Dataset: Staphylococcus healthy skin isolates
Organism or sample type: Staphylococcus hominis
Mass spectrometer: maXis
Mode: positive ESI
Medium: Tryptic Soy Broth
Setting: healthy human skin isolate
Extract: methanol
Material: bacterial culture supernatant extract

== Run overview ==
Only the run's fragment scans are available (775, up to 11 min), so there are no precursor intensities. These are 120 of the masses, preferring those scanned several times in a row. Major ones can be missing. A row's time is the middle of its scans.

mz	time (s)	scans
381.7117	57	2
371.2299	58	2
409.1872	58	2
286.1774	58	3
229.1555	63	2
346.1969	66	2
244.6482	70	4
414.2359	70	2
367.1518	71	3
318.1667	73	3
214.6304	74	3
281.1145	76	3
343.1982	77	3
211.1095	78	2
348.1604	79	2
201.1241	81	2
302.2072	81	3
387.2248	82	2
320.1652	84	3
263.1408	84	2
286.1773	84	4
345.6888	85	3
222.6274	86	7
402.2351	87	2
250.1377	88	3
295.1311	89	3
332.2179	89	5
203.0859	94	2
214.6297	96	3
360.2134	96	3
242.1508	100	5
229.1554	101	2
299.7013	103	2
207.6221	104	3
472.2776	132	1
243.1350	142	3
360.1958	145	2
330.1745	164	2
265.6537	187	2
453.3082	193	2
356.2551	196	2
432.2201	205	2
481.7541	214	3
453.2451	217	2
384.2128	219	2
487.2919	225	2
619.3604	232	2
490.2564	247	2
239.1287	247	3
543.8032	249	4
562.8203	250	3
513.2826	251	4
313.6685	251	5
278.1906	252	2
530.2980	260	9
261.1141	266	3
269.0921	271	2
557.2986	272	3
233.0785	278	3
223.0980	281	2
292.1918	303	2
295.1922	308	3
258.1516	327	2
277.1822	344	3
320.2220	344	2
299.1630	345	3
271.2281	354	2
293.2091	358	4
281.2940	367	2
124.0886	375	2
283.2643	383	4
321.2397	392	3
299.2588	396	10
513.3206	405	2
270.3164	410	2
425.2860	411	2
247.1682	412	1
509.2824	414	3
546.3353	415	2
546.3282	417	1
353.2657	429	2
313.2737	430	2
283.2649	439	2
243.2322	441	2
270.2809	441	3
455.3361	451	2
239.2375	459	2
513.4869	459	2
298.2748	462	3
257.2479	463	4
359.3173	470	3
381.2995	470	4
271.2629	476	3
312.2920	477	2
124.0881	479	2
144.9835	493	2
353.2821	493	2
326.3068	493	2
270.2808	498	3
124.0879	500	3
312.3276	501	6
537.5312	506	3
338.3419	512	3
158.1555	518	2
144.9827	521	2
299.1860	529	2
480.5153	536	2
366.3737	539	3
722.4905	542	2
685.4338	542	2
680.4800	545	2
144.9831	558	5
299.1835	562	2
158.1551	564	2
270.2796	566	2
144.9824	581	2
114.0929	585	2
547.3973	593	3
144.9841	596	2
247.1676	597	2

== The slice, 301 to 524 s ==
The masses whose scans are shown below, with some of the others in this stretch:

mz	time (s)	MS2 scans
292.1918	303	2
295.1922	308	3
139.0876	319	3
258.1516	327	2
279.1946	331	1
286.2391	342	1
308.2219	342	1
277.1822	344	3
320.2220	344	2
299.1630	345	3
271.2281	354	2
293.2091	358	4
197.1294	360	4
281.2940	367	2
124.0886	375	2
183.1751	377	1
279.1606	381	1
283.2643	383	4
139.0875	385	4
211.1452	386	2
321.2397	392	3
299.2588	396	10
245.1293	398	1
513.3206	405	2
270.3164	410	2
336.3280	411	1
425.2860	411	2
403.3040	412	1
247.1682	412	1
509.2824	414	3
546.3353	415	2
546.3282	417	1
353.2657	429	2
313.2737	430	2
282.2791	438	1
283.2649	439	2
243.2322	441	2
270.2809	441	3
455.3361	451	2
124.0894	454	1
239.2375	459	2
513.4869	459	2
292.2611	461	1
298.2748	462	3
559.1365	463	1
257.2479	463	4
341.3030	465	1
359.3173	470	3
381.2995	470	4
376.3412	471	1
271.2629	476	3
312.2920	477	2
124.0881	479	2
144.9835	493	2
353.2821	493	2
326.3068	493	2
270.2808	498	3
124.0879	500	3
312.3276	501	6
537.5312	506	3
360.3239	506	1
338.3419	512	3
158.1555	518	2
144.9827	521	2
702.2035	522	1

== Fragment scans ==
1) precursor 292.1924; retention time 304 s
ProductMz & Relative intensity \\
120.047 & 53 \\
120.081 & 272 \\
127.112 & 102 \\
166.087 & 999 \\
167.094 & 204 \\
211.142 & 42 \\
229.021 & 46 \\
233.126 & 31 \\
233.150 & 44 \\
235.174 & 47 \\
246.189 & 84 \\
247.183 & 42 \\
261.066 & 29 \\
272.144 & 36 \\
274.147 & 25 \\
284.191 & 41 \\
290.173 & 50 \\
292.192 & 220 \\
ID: Ion C17H26NO3+, likely [M+H]+ of C17H25NO3; structure open. Likely class: Carboxylic acids and derivatives. A better scan would help confirm this.
Possible structures for C17H25NO3 [M+H]+ (probability):
Phe-C8:0, CCCCCCCC(=O)NC(Cc1ccccc1)C(=O)O (17%)
other (83%)
Annotated peaks:
m/z 120.081 C8H10N+
m/z 127.112 C8H15O+
m/z 166.087 C9H12NO2+
m/z 292.192 precursor

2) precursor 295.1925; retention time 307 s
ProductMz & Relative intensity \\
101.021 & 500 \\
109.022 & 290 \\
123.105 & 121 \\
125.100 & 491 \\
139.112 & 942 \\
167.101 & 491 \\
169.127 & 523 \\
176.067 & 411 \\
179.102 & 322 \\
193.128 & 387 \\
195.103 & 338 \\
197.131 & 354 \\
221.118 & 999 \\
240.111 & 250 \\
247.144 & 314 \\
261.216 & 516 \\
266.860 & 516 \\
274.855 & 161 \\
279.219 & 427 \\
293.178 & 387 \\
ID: Ion formula probably C17H27O4+. A better scan would help confirm this.

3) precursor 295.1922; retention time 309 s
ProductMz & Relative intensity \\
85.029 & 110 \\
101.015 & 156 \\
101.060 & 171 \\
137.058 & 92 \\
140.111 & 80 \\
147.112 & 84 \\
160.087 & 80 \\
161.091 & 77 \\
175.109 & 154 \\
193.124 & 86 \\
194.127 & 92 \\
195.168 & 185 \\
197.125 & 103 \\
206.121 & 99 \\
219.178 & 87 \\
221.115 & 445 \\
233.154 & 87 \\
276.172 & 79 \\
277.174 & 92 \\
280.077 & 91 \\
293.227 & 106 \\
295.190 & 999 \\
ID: Composition C17H27O4+; not identified further. A better scan would help confirm this.

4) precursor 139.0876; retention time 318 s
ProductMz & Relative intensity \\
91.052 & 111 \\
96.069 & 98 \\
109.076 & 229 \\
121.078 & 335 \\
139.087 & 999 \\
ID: Composition C7H11N2O+; not identified further. A better scan would help confirm this.

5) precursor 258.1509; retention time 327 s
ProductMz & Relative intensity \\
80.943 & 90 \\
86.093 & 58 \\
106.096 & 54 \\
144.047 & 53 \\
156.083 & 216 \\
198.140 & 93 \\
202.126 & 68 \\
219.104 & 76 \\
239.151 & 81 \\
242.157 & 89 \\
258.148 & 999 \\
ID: Ion formula probably C16H20NO2+. A better scan would help confirm this.

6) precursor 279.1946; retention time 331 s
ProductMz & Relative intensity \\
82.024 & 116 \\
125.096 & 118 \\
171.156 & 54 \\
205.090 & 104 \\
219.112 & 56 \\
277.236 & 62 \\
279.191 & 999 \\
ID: Ion formula probably C15H28NaO3+. This ion alone may not settle the call.

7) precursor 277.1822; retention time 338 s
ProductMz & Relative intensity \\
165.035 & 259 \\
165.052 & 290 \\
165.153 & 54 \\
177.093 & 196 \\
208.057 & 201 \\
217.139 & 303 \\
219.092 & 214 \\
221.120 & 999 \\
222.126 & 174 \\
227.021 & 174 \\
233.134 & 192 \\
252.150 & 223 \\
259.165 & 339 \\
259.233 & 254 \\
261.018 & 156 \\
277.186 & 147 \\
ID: Ion formula probably C17H25O3+. A better scan would help confirm this. Some main peaks are unassigned, so the spectrum may be mixed.

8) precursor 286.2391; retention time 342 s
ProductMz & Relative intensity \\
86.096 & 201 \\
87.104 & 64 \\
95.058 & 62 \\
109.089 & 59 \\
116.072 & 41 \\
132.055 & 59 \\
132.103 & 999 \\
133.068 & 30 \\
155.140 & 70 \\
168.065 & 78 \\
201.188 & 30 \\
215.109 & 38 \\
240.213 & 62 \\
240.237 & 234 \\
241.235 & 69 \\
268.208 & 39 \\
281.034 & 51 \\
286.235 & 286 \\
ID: [M+H]+ of C16H31NO3; a weak lead is Leu-C10:0, CCCCCCCCCC(=O)NC(CC(C)C)C(=O)O or something close to it. A better scan would help confirm this.
Possible structures for C16H31NO3 [M+H]+ (probability):
Leu-C10:0, CCCCCCCCCC(=O)NC(CC(C)C)C(=O)O (42%)
2-(decanoylamino)hexanoic acid, CCCCCCCCCC(=O)NC(CCCC)C(=O)O (12%)
other (46%)
Annotated peaks:
m/z 86.096 C5H12N+
m/z 116.072 C5H10NO2+
m/z 132.103 C6H14NO2+
m/z 286.235 precursor

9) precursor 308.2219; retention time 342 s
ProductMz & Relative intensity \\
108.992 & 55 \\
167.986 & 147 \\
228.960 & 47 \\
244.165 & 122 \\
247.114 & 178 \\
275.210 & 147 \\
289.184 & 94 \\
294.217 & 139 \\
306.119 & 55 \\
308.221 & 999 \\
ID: Elutes with scan 8, and together they fit one molecule, C16H31NO3, as [M+H]+ there and [M+Na]+ here. So this ion is probably C16H31NNaO3+.

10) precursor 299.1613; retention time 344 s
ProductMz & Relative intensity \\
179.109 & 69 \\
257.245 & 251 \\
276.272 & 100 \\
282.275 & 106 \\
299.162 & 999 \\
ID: Ion formula probably C17H24NaO3+. This ion alone may not settle the call.

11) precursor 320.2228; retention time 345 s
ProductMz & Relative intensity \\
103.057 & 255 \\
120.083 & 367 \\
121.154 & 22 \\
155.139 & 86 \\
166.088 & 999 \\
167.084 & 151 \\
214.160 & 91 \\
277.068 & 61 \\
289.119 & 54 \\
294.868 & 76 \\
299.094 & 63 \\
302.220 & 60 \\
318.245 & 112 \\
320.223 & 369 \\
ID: Ion formula probably C19H30NO3+. A better scan would help confirm this. Some main peaks are unassigned, so the spectrum may be mixed.

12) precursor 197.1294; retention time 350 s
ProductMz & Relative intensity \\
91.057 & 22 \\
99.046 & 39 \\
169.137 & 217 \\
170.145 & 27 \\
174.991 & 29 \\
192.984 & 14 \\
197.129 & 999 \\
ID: Ion formula probably C10H17N2O2+. A better scan would help confirm this.

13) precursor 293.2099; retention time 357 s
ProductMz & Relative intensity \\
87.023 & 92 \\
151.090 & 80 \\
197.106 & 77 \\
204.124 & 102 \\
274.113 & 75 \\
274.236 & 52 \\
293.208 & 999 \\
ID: Ion formula probably C18H29O3+. A better scan would help confirm this.

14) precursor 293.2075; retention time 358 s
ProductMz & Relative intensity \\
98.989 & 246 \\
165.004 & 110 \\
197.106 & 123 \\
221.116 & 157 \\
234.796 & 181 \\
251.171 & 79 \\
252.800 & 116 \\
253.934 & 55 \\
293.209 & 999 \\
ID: Ion formula probably C18H29O3+. A better scan would help confirm this.

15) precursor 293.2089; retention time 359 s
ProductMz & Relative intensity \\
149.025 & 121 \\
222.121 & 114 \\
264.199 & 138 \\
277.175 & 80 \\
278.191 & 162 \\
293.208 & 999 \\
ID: Ion formula probably C18H29O3+. A better scan would help confirm this.

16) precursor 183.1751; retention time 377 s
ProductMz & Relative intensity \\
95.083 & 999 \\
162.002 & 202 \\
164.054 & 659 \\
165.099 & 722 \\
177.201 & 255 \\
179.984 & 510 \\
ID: Ion formula probably C12H23O+. A better scan would help confirm this. Some main peaks are unassigned, so the spectrum may be mixed.

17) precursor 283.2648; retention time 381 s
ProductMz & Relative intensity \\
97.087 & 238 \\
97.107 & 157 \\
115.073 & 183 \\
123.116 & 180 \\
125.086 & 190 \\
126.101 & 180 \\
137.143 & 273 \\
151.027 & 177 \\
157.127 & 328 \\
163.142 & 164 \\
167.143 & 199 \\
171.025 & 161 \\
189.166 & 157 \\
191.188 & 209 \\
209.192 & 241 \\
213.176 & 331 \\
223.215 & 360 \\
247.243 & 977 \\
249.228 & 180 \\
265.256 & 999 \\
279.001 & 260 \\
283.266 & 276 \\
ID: Composition C18H35O2+; not identified further. A better scan would help confirm this. Some main peaks are unassigned, so the spectrum may be mixed.

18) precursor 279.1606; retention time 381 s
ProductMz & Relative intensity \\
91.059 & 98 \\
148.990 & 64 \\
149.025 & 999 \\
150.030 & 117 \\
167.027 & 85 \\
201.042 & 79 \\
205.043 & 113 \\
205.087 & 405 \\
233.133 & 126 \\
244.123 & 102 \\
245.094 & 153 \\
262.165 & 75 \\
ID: [M+H]+ of C16H22O4; a weak lead is Dibutyl phthalate, CCCCOC(=O)c1ccccc1C(=O)OCCCC or something close to it. Likely class: Benzene and substituted derivatives. A better scan would help confirm this.
Possible structures for C16H22O4 [M+H]+ (probability):
Dibutyl phthalate, CCCCOC(=O)c1ccccc1C(=O)OCCCC (31%)
Butyl isobutyl phthalate, CCCCOC(=O)c1ccccc1C(=O)OCC(C)C (9%)
other (60%)
Annotated peaks:
m/z 149.025 C8H5O3+
m/z 205.087 C12H13O3+

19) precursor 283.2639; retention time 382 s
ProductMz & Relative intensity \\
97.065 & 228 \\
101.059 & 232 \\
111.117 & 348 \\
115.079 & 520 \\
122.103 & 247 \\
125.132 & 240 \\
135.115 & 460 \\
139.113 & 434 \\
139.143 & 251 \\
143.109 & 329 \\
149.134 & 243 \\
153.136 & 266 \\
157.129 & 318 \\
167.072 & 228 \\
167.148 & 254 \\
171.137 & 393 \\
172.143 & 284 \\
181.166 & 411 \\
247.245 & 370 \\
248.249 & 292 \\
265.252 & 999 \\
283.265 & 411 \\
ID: Tentatively the lipid FA 18:1 (C18H34O2, [M+H]+). Some main peaks are unassigned, so the spectrum may be mixed.

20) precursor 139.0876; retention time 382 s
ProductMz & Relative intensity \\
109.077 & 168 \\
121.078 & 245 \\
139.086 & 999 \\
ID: Composition C7H11N2O+; not identified further. A better scan would help confirm this.

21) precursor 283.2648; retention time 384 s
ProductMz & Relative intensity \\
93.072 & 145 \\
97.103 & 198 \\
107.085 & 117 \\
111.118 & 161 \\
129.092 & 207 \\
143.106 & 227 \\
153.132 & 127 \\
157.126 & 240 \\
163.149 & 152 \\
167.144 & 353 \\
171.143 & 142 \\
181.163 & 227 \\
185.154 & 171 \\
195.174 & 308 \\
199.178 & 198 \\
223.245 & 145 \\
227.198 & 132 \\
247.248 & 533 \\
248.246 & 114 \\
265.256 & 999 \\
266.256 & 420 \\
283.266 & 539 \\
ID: Ion formula probably C18H35O2+.

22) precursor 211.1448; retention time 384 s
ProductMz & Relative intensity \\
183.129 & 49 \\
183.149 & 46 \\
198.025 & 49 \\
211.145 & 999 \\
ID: Composition C11H19N2O2+; not identified further. A better scan would help confirm this.

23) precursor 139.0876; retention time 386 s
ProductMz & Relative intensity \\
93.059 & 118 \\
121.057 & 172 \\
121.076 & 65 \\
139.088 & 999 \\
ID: Ion C7H11N2O+, likely [M+H]+ of C7H10N2O; structure open. A better scan would help confirm this.
Possible structures for C7H10N2O [M+H]+ (probability):
3-(2-methyl-1H-imidazol-5-yl)prop-2-en-1-ol, Cc1ncc(C=CCO)[nH]1 (26%)
4,4a,5,8-tetrahydro-2H-pyrido[2,3-d][1,3]oxazine, C1=CNC2=NCOCC2C1 (6%)
(5,6-dimethylpyrimidin-4-yl)methanol, Cc1ncnc(CO)c1C (3%)
other (65%)
Annotated peaks:
m/z 121.076 C7H9N2+
m/z 139.088 precursor

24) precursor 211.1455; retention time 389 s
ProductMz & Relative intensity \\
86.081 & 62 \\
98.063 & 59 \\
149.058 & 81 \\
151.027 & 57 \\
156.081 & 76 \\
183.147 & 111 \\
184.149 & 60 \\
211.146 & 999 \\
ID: Ion formula probably C11H19N2O2+. A better scan would help confirm this.

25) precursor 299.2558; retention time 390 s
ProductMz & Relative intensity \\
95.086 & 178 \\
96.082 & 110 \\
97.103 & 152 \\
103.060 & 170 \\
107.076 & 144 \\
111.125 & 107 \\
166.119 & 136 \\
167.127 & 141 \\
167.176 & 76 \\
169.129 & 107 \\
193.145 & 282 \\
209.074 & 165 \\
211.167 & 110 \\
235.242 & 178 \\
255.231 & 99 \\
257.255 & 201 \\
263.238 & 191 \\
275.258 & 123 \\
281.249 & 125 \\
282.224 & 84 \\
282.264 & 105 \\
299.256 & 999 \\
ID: Ion formula probably C18H35O3+. A better scan would help confirm this.

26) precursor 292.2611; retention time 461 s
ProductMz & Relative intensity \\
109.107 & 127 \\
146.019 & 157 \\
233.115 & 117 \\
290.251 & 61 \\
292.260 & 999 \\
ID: Ion formula probably C17H35NNaO+. This ion alone may not settle the call.

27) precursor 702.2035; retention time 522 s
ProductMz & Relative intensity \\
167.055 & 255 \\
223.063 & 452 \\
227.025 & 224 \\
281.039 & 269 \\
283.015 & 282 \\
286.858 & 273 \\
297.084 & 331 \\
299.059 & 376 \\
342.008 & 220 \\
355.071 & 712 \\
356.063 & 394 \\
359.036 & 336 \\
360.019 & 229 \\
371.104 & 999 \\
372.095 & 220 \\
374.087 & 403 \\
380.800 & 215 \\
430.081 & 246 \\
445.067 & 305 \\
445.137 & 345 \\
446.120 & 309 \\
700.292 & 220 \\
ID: Reads as siloxane background ion. A better scan would help confirm this.

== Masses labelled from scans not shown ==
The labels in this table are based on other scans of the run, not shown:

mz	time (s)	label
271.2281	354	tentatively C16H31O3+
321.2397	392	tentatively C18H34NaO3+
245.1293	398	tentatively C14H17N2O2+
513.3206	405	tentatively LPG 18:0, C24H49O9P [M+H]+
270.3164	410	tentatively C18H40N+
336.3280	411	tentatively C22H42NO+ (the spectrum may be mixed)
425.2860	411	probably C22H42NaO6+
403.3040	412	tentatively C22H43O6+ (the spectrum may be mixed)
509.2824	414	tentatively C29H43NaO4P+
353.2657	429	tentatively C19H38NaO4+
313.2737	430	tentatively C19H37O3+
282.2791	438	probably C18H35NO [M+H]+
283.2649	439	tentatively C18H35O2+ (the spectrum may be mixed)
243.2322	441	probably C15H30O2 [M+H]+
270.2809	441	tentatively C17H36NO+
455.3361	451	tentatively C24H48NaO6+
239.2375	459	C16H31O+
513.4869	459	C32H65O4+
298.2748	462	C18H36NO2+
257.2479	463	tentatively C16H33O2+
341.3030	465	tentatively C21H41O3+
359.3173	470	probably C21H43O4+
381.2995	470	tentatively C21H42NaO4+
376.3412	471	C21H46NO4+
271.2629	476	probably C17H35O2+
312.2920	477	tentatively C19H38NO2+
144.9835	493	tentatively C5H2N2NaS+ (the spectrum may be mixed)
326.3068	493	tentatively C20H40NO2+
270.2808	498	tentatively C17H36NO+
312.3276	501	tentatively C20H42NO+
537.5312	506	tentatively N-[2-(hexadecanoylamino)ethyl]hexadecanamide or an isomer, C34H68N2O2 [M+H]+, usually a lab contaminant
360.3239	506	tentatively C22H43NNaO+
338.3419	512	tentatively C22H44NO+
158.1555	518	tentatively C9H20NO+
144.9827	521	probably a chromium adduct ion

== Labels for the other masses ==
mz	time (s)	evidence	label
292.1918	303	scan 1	probably C17H25NO3 [M+H]+
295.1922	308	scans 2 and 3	tentatively C17H27O4+
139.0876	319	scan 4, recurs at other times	probably C7H11N2O+ (perhaps background, or a peak's tail)
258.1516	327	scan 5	tentatively C16H20NO2+
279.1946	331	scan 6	tentatively C15H28NaO3+
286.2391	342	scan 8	tentatively Leu-C10:0 or an isomer, C16H31NO3 [M+H]+
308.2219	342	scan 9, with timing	probably [M+Na]+ of the molecule that gives 286.2391 (tentatively Leu-C10:0 or an isomer)
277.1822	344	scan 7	tentatively C17H25O3+ (the spectrum may be mixed)
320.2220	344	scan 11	tentatively C19H30NO3+ (the spectrum may be mixed)
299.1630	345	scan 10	tentatively C17H24NaO3+
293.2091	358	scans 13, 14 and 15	tentatively C18H29O3+
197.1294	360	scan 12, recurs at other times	tentatively C10H17N2O2+ (perhaps background, or a peak's tail)
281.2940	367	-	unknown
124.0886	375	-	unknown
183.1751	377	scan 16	tentatively C12H23O+ (the spectrum may be mixed)
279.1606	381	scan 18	tentatively Dibutyl phthalate or an isomer, C16H22O4 [M+H]+, usually a lab contaminant
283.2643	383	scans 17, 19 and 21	tentatively FA 18:1, C18H34O2 [M+H]+ (the spectrum may be mixed)
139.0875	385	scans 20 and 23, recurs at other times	probably C7H10N2O [M+H]+ (perhaps background, or a peak's tail)
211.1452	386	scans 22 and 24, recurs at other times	probably C11H19N2O2+ (perhaps background, or a peak's tail)
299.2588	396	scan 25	tentatively C18H35O3+
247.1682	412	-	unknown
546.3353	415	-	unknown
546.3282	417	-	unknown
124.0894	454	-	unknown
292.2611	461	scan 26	tentatively C17H35NNaO+
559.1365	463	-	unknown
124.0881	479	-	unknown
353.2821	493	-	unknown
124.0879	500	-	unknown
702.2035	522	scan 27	probably a siloxane background ion

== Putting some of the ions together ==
- At 342 s, 2 masses probably come from one molecule, tentatively Leu-C10:0 or an isomer (C16H31NO3): 286.2391 [M+H]+ and 308.2219 [M+Na]+.